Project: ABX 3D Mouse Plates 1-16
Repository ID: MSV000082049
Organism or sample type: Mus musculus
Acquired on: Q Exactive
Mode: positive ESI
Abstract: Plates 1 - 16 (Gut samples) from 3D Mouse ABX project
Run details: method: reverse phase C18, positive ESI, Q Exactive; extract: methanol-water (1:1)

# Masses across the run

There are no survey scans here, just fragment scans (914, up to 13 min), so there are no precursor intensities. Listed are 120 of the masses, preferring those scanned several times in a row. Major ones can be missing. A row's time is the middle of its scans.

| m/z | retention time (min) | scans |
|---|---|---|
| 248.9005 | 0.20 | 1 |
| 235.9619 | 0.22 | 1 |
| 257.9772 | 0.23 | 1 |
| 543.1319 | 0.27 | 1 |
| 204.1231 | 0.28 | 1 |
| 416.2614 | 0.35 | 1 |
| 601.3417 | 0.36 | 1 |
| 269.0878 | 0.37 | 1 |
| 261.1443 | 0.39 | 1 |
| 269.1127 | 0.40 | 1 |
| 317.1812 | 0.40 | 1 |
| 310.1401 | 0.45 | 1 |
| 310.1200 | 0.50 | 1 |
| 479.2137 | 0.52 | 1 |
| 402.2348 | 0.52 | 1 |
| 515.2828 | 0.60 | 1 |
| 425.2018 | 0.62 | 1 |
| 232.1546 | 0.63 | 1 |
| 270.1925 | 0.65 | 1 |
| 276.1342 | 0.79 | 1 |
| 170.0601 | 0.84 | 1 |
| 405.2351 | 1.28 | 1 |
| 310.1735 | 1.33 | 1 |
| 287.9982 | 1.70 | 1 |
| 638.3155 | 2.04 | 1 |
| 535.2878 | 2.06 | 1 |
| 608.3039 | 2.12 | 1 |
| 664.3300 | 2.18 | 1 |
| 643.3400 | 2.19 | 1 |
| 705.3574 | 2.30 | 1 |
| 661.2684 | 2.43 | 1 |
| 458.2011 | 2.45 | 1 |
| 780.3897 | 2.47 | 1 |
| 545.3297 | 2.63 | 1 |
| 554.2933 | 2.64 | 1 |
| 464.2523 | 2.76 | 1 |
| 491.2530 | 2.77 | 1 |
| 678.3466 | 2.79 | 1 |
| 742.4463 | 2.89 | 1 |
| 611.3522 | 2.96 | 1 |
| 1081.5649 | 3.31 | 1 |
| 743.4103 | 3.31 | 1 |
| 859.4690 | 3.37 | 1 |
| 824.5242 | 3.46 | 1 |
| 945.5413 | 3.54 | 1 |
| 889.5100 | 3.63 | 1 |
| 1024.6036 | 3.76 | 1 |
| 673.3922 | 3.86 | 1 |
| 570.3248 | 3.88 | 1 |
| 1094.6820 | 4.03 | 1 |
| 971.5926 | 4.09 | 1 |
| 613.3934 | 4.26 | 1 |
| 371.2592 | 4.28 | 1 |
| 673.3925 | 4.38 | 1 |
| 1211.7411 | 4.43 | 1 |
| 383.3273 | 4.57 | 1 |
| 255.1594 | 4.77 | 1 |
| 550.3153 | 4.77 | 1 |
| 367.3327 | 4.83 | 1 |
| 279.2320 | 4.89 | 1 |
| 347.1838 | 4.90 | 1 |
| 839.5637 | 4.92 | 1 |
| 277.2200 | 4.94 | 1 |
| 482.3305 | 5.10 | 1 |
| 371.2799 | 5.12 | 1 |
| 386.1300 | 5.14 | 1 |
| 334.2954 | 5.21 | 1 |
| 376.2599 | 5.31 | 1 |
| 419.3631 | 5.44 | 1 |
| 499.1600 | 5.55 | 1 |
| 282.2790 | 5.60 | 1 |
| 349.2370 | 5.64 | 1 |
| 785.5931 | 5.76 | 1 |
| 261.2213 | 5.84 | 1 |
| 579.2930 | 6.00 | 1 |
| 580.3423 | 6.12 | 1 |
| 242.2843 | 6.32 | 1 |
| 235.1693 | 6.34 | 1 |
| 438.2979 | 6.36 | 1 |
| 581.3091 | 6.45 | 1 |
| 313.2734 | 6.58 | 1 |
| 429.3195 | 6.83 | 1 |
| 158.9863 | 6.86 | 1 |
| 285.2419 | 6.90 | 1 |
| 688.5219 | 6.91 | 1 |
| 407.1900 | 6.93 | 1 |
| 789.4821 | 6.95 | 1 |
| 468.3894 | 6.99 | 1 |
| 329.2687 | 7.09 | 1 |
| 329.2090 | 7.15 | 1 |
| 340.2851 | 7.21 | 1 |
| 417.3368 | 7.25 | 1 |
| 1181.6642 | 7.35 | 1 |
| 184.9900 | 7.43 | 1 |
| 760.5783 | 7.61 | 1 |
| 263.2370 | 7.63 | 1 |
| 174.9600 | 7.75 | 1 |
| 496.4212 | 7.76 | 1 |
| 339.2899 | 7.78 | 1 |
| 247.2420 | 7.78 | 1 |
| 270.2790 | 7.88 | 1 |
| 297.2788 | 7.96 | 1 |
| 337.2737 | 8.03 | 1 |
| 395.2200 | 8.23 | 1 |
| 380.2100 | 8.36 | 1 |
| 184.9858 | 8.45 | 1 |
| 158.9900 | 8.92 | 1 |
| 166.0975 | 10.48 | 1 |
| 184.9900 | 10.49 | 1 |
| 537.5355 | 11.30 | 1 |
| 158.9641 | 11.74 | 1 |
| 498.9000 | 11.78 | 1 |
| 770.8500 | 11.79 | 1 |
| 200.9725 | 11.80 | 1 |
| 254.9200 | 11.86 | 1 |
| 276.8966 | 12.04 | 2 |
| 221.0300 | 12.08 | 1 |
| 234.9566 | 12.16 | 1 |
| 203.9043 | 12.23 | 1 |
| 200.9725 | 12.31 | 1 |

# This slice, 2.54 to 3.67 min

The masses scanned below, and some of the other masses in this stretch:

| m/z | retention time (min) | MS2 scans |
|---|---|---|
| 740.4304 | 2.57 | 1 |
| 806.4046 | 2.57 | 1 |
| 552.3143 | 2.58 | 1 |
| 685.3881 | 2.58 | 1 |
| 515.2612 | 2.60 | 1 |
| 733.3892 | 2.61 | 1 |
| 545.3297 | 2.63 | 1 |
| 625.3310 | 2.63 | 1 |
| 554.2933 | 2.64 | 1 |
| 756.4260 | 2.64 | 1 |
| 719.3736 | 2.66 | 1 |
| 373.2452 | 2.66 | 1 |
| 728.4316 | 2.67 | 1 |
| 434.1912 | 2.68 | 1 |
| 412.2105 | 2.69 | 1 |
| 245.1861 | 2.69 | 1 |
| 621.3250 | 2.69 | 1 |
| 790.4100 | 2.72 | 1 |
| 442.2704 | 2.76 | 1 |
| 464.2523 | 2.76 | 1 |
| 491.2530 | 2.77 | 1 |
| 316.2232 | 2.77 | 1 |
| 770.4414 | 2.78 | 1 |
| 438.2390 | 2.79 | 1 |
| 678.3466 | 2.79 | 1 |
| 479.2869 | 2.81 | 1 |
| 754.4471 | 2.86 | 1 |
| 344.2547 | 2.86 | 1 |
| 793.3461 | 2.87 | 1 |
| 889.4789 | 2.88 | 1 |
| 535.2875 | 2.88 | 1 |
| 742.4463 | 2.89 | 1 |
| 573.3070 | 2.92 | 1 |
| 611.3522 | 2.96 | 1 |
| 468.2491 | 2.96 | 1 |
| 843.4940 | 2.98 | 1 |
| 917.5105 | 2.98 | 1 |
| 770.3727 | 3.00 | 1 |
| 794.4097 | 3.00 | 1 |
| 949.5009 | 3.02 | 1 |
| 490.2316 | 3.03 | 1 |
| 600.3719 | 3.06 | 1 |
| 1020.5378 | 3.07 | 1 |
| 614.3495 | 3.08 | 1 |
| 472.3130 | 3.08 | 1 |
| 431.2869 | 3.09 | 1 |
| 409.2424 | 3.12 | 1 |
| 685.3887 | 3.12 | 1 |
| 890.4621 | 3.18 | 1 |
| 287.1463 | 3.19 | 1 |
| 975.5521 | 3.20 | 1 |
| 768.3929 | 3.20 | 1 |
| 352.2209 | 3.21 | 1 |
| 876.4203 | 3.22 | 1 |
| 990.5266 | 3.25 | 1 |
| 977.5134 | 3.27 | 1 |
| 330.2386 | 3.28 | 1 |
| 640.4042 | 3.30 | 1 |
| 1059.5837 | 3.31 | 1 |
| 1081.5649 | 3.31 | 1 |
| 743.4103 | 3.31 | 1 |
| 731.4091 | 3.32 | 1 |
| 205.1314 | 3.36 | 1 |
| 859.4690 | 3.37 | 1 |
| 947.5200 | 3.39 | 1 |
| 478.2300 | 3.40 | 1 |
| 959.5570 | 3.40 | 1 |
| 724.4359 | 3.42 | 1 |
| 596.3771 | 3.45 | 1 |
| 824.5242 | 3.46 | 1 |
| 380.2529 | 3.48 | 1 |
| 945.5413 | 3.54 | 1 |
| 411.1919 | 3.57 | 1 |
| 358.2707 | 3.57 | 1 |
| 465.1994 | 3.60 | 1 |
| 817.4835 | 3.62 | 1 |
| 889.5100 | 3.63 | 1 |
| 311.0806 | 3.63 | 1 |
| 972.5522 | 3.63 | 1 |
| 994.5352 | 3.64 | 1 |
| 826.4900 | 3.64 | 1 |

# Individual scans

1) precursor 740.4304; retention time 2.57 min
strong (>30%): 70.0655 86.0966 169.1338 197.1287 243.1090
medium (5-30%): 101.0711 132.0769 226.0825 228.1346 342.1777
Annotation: Assigned ions: 197.1287 C10H17N2O2+, 169.1338 C9H17N2O+, 70.0655 C4H8N+. C33H58N9O10+; most likely C33H57N9O10 as [M+H]+. No structure assigned.

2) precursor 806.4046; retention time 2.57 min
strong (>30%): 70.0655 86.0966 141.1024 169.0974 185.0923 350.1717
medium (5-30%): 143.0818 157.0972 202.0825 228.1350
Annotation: Assigned ions: 86.0966 C5H12N+, 70.0655 C4H8N+. Ion formula probably C36H56N9O12+.

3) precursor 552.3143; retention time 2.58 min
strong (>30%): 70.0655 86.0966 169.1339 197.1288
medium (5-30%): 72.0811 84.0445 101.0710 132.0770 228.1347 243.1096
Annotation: Composition C25H42N7O7+; not identified further.

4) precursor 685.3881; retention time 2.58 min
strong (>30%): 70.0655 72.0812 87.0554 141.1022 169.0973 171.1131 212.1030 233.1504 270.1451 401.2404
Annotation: Ion formula probably C30H53N8O10+. This ion alone may not settle the call.

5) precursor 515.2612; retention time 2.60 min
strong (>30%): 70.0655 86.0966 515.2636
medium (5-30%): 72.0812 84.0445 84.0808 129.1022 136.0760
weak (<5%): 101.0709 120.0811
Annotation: Ion formula probably C28H36N4NaO4+. This ion alone may not settle the call.

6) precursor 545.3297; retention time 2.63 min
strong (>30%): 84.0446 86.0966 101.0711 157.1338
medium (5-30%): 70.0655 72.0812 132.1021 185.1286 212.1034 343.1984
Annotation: Assigned product ions: 157.1338 C8H17N2O+, 101.0711 C4H9N2O+, 86.0966 C5H12N+. C24H45N6O8+; most likely C24H44N6O8 as [M+H]+. No structure assigned.

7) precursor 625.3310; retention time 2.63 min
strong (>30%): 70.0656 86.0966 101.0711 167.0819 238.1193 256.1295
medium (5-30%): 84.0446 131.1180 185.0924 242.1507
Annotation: Low-mass fragments fit 167.0819 C8H11N2O2+, 101.0711 C4H9N2O+, 86.0966 C5H12N+, 84.0446 C4H6NO+, 70.0656 C4H8N+. Commonly read as 86.0966 (leucine or isoleucine immonium), 84.0446 (glutamate or glutamine fragment), 70.0656 (proline immonium), though other structures fit. No confident formula. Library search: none.

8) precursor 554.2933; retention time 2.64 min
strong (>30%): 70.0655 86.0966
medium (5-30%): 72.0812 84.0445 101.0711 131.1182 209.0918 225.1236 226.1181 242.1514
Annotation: Low-mass fragments fit 131.1182 C6H15N2O+, 101.0711 C4H9N2O+, 86.0966 C5H12N+, 84.0445 C4H6NO+, 70.0655 C4H8N+. Commonly read as 86.0966 (leucine or isoleucine immonium), 84.0445 (glutamate or glutamine fragment), 70.0655 (proline immonium), though other structures fit. No confident formula. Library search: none.

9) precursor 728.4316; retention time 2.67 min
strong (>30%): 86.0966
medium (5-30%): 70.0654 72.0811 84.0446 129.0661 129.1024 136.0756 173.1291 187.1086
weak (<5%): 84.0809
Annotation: Low-mass fragments fit 173.1291 C8H17N2O2+, 86.0966 C5H12N+, 84.0446 C4H6NO+, 72.0811 C4H10N+, 70.0654 C4H8N+. Commonly read as 86.0966 (leucine or isoleucine immonium), 70.0654 (proline immonium), though other structures fit. No confident formula. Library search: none.

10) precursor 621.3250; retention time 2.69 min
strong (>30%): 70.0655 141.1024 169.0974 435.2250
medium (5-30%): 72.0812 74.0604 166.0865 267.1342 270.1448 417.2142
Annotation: C29H45N6O9+; most likely C29H44N6O9 as [M+H]+. No structure assigned. Class: Polypeptides.
Possible structures for C29H44N6O9 [M+H]+ (probability): CC(NC(=O)C1CCCN1C(=O)C(CO)NC(=O)C(N)C(C)C)C(=O)NC(C(=O)NC(Cc1ccccc1)C(=O)O)C(C)O (in silico) (12%); not listed (88%)

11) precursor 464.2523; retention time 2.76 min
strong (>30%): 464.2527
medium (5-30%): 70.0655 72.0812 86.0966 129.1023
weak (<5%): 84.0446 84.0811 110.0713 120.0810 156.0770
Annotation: C25H35N3NaO4+; most likely C25H35N3O4 as [M+Na]+. No structure assigned. This ion alone may not settle the call.

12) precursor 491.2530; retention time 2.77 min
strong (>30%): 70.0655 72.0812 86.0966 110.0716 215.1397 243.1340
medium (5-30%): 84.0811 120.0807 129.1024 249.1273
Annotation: Fragments: 243.1340 C11H19N2O4+, 215.1397 C10H19N2O3+, 110.0716 C5H8N3+, 86.0966 C5H12N+, 72.0812 C4H10N+, 70.0655 C4H8N+. C21H39N4O7S+; most likely C21H38N4O7S as [M+H]+. No structure assigned.
Possible structures for C21H38N4O7S [M+H]+ (probability): CSCCC(NC(=O)C(NC(=O)C(CCC(=O)O)NC(=O)C(N)CC(C)C)C(C)C)C(=O)O (in silico) (15%); CCC(C)C(N)C(=O)NC(CCC(=O)O)C(=O)NC(C(=O)NC(CCSC)C(=O)O)C(C)C (in silico) (3%); not listed (82%)

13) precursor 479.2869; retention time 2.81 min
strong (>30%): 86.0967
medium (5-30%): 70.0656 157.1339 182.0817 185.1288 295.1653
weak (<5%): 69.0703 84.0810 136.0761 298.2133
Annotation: C24H39N4O6+; most likely C24H38N4O6 as [M+H]+. No structure assigned.
Possible structures for C24H38N4O6 [M+H]+ (probability): CCC(C)C(NC(=O)C(C)N)C(=O)NC(C(=O)NC(Cc1ccc(O)cc1)C(=O)O)C(C)CC (in silico) (7%); CCC(C)C(NC(=O)C(C)N)C(=O)NC(CC(C)C)C(=O)NC(Cc1ccc(O)cc1)C(=O)O (in silico) (3%); not listed (90%)

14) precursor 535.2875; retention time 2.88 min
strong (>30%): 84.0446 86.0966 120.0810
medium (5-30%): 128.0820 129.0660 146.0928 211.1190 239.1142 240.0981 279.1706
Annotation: C25H39N6O7+; most likely C25H38N6O7 as [M+H]+. No structure assigned.
Possible structures for C25H38N6O7 [M+H]+ (probability): CCC(C)C(NC(=O)C(Cc1ccccc1)NC(=O)C(CCC(N)=O)NC(=O)C(N)CCC(N)=O)C(=O)O (in silico) (7%); CC(C)CC(NC(=O)C(Cc1ccccc1)NC(=O)C(CCC(N)=O)NC(=O)C(N)CCC(N)=O)C(=O)O (in silico) (7%); not listed (86%)

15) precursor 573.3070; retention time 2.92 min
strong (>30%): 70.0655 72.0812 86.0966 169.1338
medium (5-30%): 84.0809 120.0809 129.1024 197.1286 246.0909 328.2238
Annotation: Low-mass fragments fit 169.1338 C9H17N2O+, 120.0809 C8H10N+, 86.0966 C5H12N+, 72.0812 C4H10N+, 70.0655 C4H8N+. Commonly read as 120.0809 (phenylalanine immonium), 86.0966 (leucine or isoleucine immonium), 70.0655 (proline immonium), though other structures fit. Formula candidates: C33H41N4O5+ 0.14. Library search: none.

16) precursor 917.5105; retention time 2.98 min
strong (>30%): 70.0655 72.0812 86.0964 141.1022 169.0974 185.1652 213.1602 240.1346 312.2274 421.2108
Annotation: Low-mass fragments fit 169.0974 C8H13N2O2+, 141.1022 C7H13N2O+, 86.0964 C5H12N+, 72.0812 C4H10N+, 70.0655 C4H8N+. Commonly read as 86.0964 (leucine or isoleucine immonium), 70.0655 (proline immonium), though other structures fit. No confident formula. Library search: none.

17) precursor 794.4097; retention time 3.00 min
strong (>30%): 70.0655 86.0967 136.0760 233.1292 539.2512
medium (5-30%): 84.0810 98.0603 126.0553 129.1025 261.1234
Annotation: Low-mass fragments fit 136.0760 C8H10NO+, 129.1025 C6H13N2O+, 126.0553 C6H8NO2+, 86.0967 C5H12N+, 70.0655 C4H8N+. Commonly read as 136.0760 (tyrosine immonium), 86.0967 (leucine or isoleucine immonium), 70.0655 (proline immonium), though other structures fit. No confident formula. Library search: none.

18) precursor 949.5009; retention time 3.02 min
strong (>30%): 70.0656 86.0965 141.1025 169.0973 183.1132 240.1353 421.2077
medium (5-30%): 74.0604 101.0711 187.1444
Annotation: Low-mass fragments fit 169.0973 C8H13N2O2+, 141.1025 C7H13N2O+, 101.0711 C4H9N2O+, 86.0965 C5H12N+, 70.0656 C4H8N+. Commonly read as 86.0965 (leucine or isoleucine immonium), 70.0656 (proline immonium), though other structures fit. No confident formula. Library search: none.

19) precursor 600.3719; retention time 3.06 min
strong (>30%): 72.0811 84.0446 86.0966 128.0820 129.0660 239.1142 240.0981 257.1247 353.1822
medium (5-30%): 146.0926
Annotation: Fragments: 240.0981 C10H14N3O4+, 239.1142 C10H15N4O3+, 86.0966 C5H12N+. C27H50N7O8+; most likely C27H49N7O8 as [M+H]+. No structure assigned. Class: Carboxylic acids and derivatives.

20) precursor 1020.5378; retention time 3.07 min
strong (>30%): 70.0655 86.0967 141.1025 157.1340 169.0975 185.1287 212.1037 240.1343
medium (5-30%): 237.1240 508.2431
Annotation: Low-mass fragments fit 169.0975 C8H13N2O2+, 157.1340 C8H17N2O+, 141.1025 C7H13N2O+, 86.0967 C5H12N+, 70.0655 C4H8N+. Commonly read as 86.0967 (leucine or isoleucine immonium), 70.0655 (proline immonium), though other structures fit. No confident formula. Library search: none.

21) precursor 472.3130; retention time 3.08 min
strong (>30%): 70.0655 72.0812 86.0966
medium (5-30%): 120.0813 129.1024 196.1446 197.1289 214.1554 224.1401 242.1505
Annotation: Assigned product ions: 214.1554 C10H20N3O2+, 197.1289 C10H17N2O2+, 196.1446 C10H18N3O+, 86.0966 C5H12N+, 72.0812 C4H10N+, 70.0655 C4H8N+. C22H42N5O6+; most likely C22H41N5O6 as [M+H]+. No structure assigned.

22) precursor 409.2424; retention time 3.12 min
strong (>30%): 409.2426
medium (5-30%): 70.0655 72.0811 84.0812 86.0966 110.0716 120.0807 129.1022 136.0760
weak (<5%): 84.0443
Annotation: C18H34N4NaO5+; most likely C18H34N4O5 as [M+Na]+. No structure assigned. This ion alone may not settle the call.

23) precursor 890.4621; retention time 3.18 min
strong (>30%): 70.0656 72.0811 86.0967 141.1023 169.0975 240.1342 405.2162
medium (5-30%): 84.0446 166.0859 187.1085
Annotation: Fragments: 169.0975 C8H13N2O2+, 70.0656 C4H8N+. Ion formula probably C41H64N9O13+.

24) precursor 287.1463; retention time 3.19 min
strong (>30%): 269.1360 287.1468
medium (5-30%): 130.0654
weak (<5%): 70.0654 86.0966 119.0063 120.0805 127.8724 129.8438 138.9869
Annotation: Peaks explained: 269.1360 C10H17N6O3+, 70.0654 C4H8N+. Level 4: C10H18N6O4 | [M+H]+.

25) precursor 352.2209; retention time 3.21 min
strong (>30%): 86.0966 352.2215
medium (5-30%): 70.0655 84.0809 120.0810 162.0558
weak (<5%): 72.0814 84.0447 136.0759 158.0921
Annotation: C16H31N3NaO4+; most likely C16H31N3O4 as [M+Na]+. No structure assigned. This ion alone may not settle the call.

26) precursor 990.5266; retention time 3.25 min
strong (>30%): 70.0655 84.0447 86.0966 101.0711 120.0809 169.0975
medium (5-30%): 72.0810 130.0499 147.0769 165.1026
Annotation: Low-mass fragments fit 169.0975 C8H13N2O2+, 120.0809 C8H10N+, 101.0711 C4H9N2O+, 86.0966 C5H12N+, 70.0655 C4H8N+. Commonly read as 120.0809 (phenylalanine immonium), 86.0966 (leucine or isoleucine immonium), 70.0655 (proline immonium), though other structures fit. No confident formula. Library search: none.

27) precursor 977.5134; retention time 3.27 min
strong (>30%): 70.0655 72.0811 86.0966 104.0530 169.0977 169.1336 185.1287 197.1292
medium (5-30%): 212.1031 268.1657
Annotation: Low-mass fragments fit 169.1336 C9H17N2O+, 169.0977 C8H13N2O2+, 86.0966 C5H12N+, 72.0811 C4H10N+, 70.0655 C4H8N+. Commonly read as 86.0966 (leucine or isoleucine immonium), 70.0655 (proline immonium), though other structures fit. No confident formula. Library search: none.

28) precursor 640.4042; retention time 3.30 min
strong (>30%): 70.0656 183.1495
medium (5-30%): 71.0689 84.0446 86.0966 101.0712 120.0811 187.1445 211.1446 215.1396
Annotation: Assigned product ions: 211.1446 C11H19N2O2+, 187.1445 C9H19N2O2+, 183.1495 C10H19N2O+, 101.0712 C4H9N2O+, 86.0966 C5H12N+, 70.0656 C4H8N+. Composition C30H54N7O8+; not identified further.

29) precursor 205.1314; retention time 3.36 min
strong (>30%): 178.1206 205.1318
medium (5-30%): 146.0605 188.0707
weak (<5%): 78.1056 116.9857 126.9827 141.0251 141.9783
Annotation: Composition C10H18N2NaO+; not identified further.

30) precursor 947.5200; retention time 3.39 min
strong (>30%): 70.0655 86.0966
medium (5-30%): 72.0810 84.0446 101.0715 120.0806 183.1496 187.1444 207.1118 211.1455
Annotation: Low-mass fragments fit 101.0715 C4H9N2O+, 86.0966 C5H12N+, 84.0446 C4H6NO+, 72.0810 C4H10N+, 70.0655 C4H8N+. Commonly read as 86.0966 (leucine or isoleucine immonium), 70.0655 (proline immonium), though other structures fit. No confident formula. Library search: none.

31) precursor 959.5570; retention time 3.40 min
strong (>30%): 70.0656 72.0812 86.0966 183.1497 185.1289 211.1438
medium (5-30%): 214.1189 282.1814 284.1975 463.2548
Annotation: Low-mass fragments fit 86.0966 C5H12N+, 72.0812 C4H10N+, 70.0656 C4H8N+. Commonly read as 86.0966 (leucine or isoleucine immonium), 70.0656 (proline immonium), though other structures fit. No confident formula. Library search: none.

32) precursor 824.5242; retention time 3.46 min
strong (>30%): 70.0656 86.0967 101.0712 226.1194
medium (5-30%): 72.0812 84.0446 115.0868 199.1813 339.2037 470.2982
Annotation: C39H70N9O10+; most likely C39H69N9O10 as [M+H]+. No structure assigned.

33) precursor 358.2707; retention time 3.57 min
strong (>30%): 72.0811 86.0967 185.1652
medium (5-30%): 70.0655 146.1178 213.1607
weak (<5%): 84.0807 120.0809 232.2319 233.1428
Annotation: Peaks explained: 185.1652 C10H21N2O+, 86.0967 C5H12N+, 72.0811 C4H10N+. C18H36N3O4+; most likely C18H35N3O4 as [M+H]+. No structure assigned.

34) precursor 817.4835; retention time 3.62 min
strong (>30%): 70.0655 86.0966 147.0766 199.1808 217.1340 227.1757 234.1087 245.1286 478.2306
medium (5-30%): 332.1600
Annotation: Assigned product ions: 478.2306 C22H32N5O7+, 234.1087 C8H16N3O5+, 217.1340 C13H17N2O+, 199.1808 C11H23N2O+, 86.0966 C5H12N+, 70.0655 C4H8N+. Ion formula probably C40H65N8O10+.

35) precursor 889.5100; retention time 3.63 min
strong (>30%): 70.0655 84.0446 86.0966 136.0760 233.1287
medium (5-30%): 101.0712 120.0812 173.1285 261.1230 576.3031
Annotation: Low-mass fragments fit 136.0760 C8H10NO+, 120.0812 C8H10N+, 86.0966 C5H12N+, 84.0446 C4H6NO+, 70.0655 C4H8N+. Commonly read as 136.0760 (tyrosine immonium), 120.0812 (phenylalanine immonium), 86.0966 (leucine or isoleucine immonium), though other structures fit. No confident formula. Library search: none.

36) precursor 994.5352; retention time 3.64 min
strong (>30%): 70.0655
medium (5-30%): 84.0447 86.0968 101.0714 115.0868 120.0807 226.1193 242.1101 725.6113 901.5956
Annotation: C46H73N11NaO12+; most likely C46H73N11O12 as [M+Na]+. No structure assigned. This ion alone may not settle the call.

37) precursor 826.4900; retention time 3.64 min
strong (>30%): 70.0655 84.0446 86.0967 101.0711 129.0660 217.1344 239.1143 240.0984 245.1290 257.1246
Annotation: Low-mass fragments fit 129.0660 C5H9N2O2+, 101.0711 C4H9N2O+, 86.0967 C5H12N+, 84.0446 C4H6NO+, 70.0655 C4H8N+. Commonly read as 86.0967 (leucine or isoleucine immonium), 84.0446 (glutamate or glutamine fragment), 70.0655 (proline immonium), though other structures fit. No confident formula. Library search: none.

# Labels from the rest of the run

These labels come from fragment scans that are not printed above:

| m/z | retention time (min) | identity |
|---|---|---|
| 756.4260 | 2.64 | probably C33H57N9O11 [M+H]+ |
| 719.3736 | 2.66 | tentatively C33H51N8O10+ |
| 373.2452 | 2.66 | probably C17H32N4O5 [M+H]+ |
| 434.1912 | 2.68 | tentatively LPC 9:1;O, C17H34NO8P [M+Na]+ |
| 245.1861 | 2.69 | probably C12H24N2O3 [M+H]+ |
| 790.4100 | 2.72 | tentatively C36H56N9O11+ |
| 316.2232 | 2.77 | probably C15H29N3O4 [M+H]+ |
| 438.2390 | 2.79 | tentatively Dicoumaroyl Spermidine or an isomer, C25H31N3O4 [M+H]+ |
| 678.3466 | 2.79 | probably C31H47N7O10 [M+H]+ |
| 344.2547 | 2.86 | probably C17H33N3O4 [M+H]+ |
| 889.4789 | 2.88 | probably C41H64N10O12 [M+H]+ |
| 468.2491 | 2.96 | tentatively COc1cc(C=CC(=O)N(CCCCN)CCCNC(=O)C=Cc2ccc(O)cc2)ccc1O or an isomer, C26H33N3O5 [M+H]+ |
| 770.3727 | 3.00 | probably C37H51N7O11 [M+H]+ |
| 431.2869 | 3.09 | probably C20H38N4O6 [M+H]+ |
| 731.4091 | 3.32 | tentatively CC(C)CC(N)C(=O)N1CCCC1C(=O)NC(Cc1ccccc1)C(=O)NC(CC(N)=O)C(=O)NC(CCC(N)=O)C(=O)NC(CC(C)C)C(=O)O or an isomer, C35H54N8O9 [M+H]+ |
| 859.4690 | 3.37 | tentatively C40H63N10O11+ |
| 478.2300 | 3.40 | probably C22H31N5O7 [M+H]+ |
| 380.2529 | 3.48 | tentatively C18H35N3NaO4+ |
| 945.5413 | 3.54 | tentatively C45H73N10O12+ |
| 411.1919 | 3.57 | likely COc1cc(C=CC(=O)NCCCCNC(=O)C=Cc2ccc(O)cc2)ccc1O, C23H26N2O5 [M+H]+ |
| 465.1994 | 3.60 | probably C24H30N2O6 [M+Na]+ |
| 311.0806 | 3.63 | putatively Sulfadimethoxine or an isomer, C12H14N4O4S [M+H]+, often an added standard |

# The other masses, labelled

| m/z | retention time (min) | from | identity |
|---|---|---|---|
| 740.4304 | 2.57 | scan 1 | probably C33H57N9O10 [M+H]+ |
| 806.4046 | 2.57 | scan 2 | tentatively C36H56N9O12+ |
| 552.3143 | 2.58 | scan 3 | C25H42N7O7+ |
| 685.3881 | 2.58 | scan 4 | tentatively C30H53N8O10+ |
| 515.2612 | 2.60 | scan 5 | tentatively C28H36N4NaO4+ |
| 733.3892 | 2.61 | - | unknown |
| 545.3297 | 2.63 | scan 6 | probably C24H44N6O8 [M+H]+ |
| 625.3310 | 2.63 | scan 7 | unknown |
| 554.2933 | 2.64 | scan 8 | unknown |
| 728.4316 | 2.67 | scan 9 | unknown |
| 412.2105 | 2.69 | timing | probably [M+H]+ of the molecule that gives 434.1912 (tentatively LPC 9:1;O) |
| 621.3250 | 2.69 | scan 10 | probably C29H44N6O9 [M+H]+ |
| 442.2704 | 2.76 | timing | probably [M+H]+ of the molecule that gives 464.2523 (C25H35N3O4) |
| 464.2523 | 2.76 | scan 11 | probably C25H35N3O4 [M+Na]+ |
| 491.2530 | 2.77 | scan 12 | probably C21H38N4O7S [M+H]+ |
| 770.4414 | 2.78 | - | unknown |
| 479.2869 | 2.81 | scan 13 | probably C24H38N4O6 [M+H]+ |
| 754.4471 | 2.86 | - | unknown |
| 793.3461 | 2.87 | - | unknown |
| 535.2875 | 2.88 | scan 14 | probably C25H38N6O7 [M+H]+ |
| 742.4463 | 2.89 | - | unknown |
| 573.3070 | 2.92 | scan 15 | unknown |
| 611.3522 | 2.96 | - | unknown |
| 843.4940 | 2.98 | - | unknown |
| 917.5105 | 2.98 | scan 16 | unknown |
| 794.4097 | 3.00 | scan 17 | unknown |
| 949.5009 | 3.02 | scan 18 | unknown |
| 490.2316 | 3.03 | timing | probably [M+Na]+ of the molecule that gives 468.2491 (C26H33N3O5) |
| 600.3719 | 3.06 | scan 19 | probably C27H49N7O8 [M+H]+ |
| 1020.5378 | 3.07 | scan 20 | unknown |
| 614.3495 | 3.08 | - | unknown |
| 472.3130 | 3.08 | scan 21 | probably C22H41N5O6 [M+H]+ |
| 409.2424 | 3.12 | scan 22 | probably C18H34N4O5 [M+Na]+ |
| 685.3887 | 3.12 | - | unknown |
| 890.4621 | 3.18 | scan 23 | tentatively C41H64N9O13+ |
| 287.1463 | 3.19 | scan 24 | probably C10H18N6O4 [M+H]+ |
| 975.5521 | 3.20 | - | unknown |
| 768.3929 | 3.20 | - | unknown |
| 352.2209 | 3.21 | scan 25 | probably C16H31N3O4 [M+Na]+ |
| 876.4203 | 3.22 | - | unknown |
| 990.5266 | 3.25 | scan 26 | unknown |
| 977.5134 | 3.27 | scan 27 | unknown |
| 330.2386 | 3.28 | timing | probably [M+H]+ of the molecule that gives 352.2209 (C16H31N3O4) |
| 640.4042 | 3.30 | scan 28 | C30H54N7O8+ |
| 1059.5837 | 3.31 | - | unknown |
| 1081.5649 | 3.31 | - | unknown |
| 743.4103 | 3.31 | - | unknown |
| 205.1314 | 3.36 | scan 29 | C10H18N2NaO+ |
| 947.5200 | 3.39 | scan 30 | unknown |
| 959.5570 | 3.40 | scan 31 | unknown |
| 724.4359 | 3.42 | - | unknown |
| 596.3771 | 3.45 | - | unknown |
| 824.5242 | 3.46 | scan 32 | probably C39H69N9O10 [M+H]+ |
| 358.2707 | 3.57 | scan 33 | probably C18H35N3O4 [M+H]+ |
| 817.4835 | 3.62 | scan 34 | tentatively C40H65N8O10+ |
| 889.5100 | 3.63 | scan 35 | unknown |
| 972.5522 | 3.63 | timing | probably [M+H]+ of the molecule that gives 994.5352 (C46H73N11O12) |
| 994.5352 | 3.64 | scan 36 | probably C46H73N11O12 [M+Na]+ |
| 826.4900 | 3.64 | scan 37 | unknown |

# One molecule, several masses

- At 2.68 min, 2 masses probably come from one molecule, tentatively LPC 9:1;O (C17H34NO8P): 434.1912 [M+Na]+ and 412.2105 [M+H]+.
- At 2.76 min, 2 masses probably come from one molecule, C25H35N3O4: 464.2523 [M+Na]+ and 442.2704 [M+H]+.
- At 2.96 min, 2 masses probably come from one molecule, tentatively COc1cc(C=CC(=O)N(CCCCN)CCCNC(=O)C=Cc2ccc(O)cc2)ccc1O or an isomer (C26H33N3O5): 468.2491 [M+H]+ and 490.2316 [M+Na]+.
- At 3.21 min, 2 masses probably come from one molecule, C16H31N3O4: 352.2209 [M+Na]+ and 330.2386 [M+H]+.
- At 3.64 min, 2 masses probably come from one molecule, C46H73N11O12: 994.5352 [M+Na]+ and 972.5522 [M+H]+.